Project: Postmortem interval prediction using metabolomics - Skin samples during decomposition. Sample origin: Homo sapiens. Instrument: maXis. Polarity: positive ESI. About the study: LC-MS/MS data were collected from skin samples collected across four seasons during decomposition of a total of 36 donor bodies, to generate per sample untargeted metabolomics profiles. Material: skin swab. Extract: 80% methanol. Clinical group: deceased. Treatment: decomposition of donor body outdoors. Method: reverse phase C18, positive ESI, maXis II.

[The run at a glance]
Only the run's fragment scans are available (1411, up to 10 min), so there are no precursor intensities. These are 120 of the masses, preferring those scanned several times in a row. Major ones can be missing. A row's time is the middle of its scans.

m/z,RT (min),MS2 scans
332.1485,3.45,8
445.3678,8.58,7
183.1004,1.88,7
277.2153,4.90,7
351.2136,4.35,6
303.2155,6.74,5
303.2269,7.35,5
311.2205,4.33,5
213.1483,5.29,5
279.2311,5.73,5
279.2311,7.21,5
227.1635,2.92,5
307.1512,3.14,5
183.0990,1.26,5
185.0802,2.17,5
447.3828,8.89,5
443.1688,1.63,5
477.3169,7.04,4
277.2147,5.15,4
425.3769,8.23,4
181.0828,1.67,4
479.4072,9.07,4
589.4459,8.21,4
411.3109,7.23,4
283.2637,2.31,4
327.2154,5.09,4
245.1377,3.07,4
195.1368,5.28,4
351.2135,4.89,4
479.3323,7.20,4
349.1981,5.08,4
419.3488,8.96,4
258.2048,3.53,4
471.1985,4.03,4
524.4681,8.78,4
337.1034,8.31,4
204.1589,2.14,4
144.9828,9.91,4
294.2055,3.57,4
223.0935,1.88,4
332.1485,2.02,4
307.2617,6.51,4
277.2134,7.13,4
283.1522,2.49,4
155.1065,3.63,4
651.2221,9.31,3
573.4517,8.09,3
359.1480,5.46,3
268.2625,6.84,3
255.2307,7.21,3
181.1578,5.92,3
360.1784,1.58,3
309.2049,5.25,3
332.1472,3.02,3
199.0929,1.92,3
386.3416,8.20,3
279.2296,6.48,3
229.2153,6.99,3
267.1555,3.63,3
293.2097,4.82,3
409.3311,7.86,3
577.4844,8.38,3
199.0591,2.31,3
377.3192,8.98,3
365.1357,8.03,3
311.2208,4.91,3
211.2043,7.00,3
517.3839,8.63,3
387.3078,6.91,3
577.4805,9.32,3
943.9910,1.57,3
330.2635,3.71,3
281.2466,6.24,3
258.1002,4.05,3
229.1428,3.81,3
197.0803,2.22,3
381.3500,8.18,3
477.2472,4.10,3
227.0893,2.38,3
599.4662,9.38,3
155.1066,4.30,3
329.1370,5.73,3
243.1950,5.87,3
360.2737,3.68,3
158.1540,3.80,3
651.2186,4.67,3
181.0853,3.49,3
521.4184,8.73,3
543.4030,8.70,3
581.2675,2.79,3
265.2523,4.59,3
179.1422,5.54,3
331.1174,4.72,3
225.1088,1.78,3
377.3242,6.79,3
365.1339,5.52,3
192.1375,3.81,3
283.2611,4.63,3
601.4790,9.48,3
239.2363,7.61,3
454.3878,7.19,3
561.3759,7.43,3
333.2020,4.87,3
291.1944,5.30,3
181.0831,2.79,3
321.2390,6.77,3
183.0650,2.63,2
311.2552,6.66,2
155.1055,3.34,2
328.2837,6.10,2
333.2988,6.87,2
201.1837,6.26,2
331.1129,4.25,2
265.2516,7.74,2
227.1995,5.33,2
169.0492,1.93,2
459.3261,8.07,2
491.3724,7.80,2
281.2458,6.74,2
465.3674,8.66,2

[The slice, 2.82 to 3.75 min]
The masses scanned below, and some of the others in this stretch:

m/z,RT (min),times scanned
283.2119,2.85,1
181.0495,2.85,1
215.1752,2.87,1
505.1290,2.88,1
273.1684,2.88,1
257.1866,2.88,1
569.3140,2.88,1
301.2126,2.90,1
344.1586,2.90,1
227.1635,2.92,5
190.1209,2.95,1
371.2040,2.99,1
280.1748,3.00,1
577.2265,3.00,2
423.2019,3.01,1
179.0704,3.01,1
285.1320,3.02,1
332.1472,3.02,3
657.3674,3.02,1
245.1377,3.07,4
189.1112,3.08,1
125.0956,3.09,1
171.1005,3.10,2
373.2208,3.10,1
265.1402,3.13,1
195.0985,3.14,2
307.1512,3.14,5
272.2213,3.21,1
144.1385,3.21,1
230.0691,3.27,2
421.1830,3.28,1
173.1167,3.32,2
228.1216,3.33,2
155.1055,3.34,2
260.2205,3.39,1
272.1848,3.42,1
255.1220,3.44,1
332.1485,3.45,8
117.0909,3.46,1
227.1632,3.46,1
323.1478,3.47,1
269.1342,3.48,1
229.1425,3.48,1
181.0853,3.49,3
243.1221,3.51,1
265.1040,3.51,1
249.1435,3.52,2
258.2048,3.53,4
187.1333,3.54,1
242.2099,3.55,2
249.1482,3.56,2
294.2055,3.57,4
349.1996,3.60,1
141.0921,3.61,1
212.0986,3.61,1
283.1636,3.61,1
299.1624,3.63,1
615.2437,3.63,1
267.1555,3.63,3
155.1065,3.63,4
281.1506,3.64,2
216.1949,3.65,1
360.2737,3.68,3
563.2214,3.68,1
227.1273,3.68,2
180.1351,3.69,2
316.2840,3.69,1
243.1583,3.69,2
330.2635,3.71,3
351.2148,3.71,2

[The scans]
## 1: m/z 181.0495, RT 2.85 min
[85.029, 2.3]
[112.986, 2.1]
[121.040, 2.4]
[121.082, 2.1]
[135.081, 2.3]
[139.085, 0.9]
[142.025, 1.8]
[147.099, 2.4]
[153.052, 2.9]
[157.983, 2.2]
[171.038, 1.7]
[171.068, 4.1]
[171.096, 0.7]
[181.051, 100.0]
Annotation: Mass differences fit C5H8 to 112.986. Ion formula probably C9H9O4+. This scan alone may not settle the call.

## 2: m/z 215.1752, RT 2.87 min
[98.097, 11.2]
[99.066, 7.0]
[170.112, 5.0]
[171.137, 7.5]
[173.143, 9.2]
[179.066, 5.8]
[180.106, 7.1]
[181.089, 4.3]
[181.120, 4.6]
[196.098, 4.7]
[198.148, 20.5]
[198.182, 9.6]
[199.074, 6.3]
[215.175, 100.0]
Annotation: Mass differences fit NH3 to 198.148. Small ions: 98.097 C6H12N+.

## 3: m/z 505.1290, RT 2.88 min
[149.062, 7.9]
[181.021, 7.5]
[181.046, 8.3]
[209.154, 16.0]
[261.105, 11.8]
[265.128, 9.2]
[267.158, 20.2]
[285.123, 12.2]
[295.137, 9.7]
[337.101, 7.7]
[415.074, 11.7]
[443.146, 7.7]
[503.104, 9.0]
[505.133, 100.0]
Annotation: Mass differences fit C12H20O10 to 181.021. Composition C22H26NaO12+; not identified further. This ion alone may not settle the call.

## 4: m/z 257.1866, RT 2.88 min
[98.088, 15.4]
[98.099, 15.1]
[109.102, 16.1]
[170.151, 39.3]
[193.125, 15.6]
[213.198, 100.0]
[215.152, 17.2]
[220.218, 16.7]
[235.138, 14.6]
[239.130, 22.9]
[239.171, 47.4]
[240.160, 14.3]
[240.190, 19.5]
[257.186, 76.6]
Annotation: Mass differences fit NH3 to 240.160, CO2 to 213.198. Small ions: 109.102 C8H13+.

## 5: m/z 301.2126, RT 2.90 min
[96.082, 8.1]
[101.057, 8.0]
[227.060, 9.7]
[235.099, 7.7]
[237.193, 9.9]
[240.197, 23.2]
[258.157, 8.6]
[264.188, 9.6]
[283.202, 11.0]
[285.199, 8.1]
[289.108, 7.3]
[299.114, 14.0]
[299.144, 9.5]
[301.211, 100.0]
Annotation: Mass differences fit H2O to 283.202. Small ions: 96.082 C6H10N+.

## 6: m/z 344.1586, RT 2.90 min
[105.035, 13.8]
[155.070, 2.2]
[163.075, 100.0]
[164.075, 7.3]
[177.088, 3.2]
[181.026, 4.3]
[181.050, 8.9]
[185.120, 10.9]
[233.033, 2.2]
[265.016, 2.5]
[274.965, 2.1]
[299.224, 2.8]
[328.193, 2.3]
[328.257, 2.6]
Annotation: Candidate ion formulas, none certain: C18H22N3O4+ 0.68. If right, neutral C18H21N3O4, [M+H]+. Assuming C18H22N3O4+: peaks explained: 163.075 C10H11O2+, 105.035 C7H5O+.

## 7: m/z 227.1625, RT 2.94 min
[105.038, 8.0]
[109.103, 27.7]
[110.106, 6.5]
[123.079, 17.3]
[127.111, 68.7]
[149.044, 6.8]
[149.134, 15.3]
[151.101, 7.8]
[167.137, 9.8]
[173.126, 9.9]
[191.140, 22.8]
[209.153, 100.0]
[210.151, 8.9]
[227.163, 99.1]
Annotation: Mass differences fit H2O to 209.153. Ion formula probably C13H23O3+. Confidence 0.56.

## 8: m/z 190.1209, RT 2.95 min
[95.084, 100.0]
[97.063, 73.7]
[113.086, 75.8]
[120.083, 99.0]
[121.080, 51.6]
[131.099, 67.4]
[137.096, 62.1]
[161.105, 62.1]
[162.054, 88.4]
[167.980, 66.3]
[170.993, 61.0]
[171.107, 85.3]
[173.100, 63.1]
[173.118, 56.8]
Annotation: Composition C12H16NO+; not identified further. This scan alone may not settle the call.

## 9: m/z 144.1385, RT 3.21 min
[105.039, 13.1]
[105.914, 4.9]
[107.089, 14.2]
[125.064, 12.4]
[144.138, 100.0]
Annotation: Ion formula probably C8H18NO+. This scan alone may not settle the call.

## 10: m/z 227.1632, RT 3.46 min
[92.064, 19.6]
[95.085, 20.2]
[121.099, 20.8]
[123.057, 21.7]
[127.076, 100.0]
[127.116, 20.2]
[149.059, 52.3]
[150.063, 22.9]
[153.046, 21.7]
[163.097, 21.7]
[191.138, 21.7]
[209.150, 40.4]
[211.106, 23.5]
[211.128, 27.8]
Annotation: Fragment formulas: 127.076 C7H11O2+, 95.085 C7H11+. Ion formula probably C13H23O3+. Some main peaks are unassigned, so the spectrum may be mixed.

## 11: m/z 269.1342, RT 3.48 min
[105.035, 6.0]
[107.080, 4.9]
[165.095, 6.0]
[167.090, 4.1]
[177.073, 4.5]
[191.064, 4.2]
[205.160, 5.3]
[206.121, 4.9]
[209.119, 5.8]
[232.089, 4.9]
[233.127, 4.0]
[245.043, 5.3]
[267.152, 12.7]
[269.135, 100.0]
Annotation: Mass differences fit C6H10O5 to 107.080. Composition C12H22NaO5+; not identified further. This ion alone may not settle the call.

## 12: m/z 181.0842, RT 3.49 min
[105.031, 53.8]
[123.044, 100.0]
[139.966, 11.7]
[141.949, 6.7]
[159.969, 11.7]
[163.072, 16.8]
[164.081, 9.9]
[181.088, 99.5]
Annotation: Likely formula C10H12O3 ([M+H]+, ion C10H13O3+). This scan alone may not settle the call. Confidence 0.91.
Structure candidates for C10H12O3 [M+H]+, most likely first: 2-hydroxypropyl benzoate, CC(O)COC(=O)c1ccccc1 (0.10); 3-hydroxypropyl benzoate, O=C(OCCCO)c1ccccc1 (0.06); other (0.84)

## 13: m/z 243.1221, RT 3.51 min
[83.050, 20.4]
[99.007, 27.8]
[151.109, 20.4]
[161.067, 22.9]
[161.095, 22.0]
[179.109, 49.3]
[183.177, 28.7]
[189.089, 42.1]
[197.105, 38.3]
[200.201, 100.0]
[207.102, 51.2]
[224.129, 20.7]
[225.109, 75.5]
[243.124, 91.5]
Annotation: Mass differences fit 2 H2O to 207.102, 3 H2O to 189.089. Ion formula probably C12H19O5+. Some main peaks are unassigned, so the spectrum may be mixed.

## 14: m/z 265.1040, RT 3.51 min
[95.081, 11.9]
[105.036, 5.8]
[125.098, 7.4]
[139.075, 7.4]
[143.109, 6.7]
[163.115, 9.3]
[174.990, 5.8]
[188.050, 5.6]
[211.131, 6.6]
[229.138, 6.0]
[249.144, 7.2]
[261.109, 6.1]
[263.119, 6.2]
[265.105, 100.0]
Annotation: Ion formula probably C12H18NaO5+. This ion alone may not settle the call.

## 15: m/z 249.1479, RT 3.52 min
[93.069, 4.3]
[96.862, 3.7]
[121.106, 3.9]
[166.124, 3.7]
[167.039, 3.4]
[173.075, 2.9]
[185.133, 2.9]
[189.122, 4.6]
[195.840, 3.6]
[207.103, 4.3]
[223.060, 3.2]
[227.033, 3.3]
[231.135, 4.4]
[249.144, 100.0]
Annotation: Mass differences fit C3H6 to 207.103, CH2O2 + H2O to 185.133.

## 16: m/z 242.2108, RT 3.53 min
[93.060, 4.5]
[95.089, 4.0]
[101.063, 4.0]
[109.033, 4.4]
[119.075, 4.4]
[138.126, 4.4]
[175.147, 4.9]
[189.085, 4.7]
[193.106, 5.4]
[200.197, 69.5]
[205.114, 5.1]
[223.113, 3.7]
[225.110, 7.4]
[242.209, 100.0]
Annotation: Fragments: 175.147 C13H19+, 138.126 C9H16N+. Ion formula probably C14H28NO2+.

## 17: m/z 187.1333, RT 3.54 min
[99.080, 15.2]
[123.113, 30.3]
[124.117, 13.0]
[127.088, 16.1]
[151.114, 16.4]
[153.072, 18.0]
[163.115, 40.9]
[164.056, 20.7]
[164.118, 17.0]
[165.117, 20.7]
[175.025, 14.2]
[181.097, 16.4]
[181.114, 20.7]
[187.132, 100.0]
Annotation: Mass differences fit 2 H2O to 151.114. Composition C10H19O3+; not identified further. This scan alone may not settle the call. Some main peaks are unassigned, so the spectrum may be mixed.

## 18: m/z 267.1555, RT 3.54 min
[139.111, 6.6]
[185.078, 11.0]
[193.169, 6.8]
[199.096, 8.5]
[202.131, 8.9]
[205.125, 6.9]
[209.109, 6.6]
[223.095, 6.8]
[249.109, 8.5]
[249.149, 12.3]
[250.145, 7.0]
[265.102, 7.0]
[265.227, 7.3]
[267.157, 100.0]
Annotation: Ion formula probably C15H23O4+. This scan alone may not settle the call.

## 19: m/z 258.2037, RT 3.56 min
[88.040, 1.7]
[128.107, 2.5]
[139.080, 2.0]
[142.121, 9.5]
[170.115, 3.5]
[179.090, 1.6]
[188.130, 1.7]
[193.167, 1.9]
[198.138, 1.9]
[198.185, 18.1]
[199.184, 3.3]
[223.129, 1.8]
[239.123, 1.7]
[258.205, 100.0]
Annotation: Mass differences fit C2H4O2 to 198.185. Ion formula probably C14H28NO3+. This scan alone may not settle the call.

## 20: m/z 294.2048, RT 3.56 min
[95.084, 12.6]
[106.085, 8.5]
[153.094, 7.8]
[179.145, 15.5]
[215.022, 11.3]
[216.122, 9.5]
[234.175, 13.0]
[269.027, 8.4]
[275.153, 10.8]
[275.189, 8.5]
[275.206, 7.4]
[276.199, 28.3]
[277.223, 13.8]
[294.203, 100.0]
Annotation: Ion formula probably C17H28NO3+. This scan alone may not settle the call.

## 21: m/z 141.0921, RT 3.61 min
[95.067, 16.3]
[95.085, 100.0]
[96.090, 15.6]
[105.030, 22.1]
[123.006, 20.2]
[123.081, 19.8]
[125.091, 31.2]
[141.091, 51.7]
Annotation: Likely formula C8H12O2 ([M+H]+, ion C8H13O2+). This scan alone may not settle the call. Confidence 0.90.

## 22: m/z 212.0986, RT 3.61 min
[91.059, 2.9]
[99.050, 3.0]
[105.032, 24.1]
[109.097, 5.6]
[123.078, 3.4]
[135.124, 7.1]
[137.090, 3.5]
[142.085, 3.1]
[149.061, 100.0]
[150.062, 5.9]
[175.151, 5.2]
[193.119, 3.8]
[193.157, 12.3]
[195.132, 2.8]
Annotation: [M+H]+ of C11H14O4; best candidate, uncertain: 2-(2-Hydroxyethoxy)ethyl benzoate, O=C(OCCOCCO)c1ccccc1. What was isolated is the M+1 isotope of that ion. Confidence 0.63.

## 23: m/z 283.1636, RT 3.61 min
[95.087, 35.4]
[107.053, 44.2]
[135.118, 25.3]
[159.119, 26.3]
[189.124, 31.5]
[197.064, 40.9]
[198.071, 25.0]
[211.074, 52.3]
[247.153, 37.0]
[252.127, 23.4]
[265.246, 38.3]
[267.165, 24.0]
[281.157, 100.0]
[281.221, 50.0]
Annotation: Small ions: 135.118 C10H15+, 95.087 C7H11+.

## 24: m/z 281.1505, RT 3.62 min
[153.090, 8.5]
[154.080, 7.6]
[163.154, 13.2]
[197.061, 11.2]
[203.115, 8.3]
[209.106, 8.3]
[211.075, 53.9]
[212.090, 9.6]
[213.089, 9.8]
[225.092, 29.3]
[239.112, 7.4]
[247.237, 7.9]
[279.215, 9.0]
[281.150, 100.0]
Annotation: Mass differences fit C5H8 to 213.089. Ion formula probably C19H21O2+. This scan alone may not settle the call.

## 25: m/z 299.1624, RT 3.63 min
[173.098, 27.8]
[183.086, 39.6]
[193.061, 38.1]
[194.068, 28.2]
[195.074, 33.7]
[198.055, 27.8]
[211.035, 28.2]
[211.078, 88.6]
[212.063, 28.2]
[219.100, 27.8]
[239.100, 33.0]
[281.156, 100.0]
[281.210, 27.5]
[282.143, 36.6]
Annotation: Ion formula probably C17H24NaO3+. This ion alone may not settle the call. Some main peaks are unassigned, so the spectrum may be mixed.

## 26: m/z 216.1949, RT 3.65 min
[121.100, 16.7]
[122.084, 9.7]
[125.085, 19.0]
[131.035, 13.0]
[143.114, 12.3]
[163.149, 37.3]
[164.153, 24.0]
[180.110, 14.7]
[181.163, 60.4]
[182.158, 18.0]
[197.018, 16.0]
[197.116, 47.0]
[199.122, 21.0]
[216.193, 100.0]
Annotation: Ion formula probably C12H26NO2+.

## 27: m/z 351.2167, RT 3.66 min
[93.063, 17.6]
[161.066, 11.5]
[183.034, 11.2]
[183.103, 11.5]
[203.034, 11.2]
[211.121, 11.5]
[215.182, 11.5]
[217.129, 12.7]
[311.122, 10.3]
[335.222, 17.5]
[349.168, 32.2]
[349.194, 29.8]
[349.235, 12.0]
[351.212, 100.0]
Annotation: Ion formula probably C18H32NaO5+. This scan alone may not settle the call. Some main peaks are unassigned, so the spectrum may be mixed.

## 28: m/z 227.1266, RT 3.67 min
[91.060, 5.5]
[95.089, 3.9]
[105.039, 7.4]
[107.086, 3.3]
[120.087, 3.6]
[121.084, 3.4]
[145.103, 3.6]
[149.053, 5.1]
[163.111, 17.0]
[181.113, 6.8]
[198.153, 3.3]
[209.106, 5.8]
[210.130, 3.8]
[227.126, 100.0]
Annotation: Mass differences fit CH2O2 + H2O to 163.111. Composition C12H19O4+; not identified further. This scan alone may not settle the call.

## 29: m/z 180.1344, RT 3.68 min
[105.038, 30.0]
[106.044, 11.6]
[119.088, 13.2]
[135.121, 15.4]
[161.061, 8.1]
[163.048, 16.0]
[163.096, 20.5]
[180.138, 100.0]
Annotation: Ion formula probably C9H19NNaO+. This ion alone may not settle the call.

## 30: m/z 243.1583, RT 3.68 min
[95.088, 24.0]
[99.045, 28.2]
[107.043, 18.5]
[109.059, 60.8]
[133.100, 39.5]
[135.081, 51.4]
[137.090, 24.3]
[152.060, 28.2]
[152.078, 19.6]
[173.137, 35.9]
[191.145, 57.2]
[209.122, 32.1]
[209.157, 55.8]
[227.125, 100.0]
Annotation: Ion formula probably C13H23O4+. This scan alone may not settle the call. Some main peaks are unassigned, so the spectrum may be mixed.

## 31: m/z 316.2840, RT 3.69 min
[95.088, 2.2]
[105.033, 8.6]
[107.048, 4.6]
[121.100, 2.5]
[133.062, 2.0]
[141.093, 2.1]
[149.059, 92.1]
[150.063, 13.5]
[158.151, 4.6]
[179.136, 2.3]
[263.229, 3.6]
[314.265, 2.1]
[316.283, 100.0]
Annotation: Ion formula probably C18H38NO3+. This scan alone may not settle the call.

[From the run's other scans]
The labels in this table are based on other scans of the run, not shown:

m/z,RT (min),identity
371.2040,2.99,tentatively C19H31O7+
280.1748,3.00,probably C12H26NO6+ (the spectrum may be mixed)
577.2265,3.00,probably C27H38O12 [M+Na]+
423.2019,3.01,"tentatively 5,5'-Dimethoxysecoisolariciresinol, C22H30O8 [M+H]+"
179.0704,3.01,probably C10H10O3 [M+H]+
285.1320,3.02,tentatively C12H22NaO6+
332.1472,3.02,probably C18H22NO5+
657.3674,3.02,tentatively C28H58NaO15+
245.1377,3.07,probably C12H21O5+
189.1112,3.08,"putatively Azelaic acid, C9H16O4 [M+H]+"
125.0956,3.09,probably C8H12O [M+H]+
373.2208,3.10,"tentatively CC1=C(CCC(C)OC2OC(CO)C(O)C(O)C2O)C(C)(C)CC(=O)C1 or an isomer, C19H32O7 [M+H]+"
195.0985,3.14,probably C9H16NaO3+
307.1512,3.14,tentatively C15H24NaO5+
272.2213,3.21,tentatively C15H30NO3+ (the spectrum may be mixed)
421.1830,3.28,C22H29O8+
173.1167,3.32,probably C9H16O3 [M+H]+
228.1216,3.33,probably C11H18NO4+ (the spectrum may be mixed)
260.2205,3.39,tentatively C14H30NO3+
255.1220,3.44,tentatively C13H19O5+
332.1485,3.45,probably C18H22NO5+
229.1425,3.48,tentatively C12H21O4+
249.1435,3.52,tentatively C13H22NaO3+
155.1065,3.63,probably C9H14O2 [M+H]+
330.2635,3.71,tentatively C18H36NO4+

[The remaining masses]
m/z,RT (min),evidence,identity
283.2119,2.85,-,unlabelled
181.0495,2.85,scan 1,tentatively C9H9O4+
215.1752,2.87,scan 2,unlabelled
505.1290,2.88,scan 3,probably C22H26NaO12+
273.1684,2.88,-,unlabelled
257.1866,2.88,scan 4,unlabelled
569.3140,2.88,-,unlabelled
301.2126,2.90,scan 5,unlabelled
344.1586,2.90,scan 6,unlabelled
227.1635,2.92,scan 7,tentatively C13H23O3+
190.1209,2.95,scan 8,probably C12H16NO+
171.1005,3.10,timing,probably [M+H-H2O]+ of the molecule that gives 189.1112 (putatively Azelaic acid)
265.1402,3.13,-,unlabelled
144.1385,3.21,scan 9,tentatively C8H18NO+
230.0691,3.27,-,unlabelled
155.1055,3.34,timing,probably [M+H-H2O]+ of the molecule that gives 173.1167 (C9H16O3)
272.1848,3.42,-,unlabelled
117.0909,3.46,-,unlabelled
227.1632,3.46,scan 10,tentatively C13H23O3+ (the spectrum may be mixed)
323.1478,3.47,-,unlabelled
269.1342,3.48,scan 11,probably C12H22NaO5+
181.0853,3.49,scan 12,probably C10H12O3 [M+H]+
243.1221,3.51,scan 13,tentatively C12H19O5+ (the spectrum may be mixed)
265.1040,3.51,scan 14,tentatively C12H18NaO5+
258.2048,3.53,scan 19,tentatively C14H28NO3+
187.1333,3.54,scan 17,probably C10H19O3+ (the spectrum may be mixed)
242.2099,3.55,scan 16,tentatively C14H28NO2+
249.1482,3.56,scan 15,unlabelled
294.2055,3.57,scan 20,tentatively C17H28NO3+
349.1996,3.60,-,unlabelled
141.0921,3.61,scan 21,probably C8H12O2 [M+H]+
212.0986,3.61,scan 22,perhaps an isotope peak of C11H15O4+
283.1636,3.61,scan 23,unlabelled
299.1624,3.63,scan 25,tentatively C17H24NaO3+ (the spectrum may be mixed)
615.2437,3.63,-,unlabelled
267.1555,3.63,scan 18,tentatively C15H23O4+
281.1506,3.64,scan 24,tentatively C19H21O2+
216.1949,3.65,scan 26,tentatively C12H26NO2+
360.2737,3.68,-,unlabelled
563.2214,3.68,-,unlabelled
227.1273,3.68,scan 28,probably C12H19O4+
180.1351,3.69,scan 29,tentatively C9H19NNaO+
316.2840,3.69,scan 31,tentatively C18H38NO3+
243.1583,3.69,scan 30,tentatively C13H23O4+ (the spectrum may be mixed)
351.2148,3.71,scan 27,tentatively C18H32NaO5+ (the spectrum may be mixed)

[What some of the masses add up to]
- At 3.08 min, 2 masses probably come from one molecule, putatively Azelaic acid (C9H16O4): 189.1112 [M+H]+ and 171.1005 [M+H-H2O]+.
- At 3.32 min, 2 masses probably come from one molecule, C9H16O3: 173.1167 [M+H]+ and 155.1055 [M+H-H2O]+.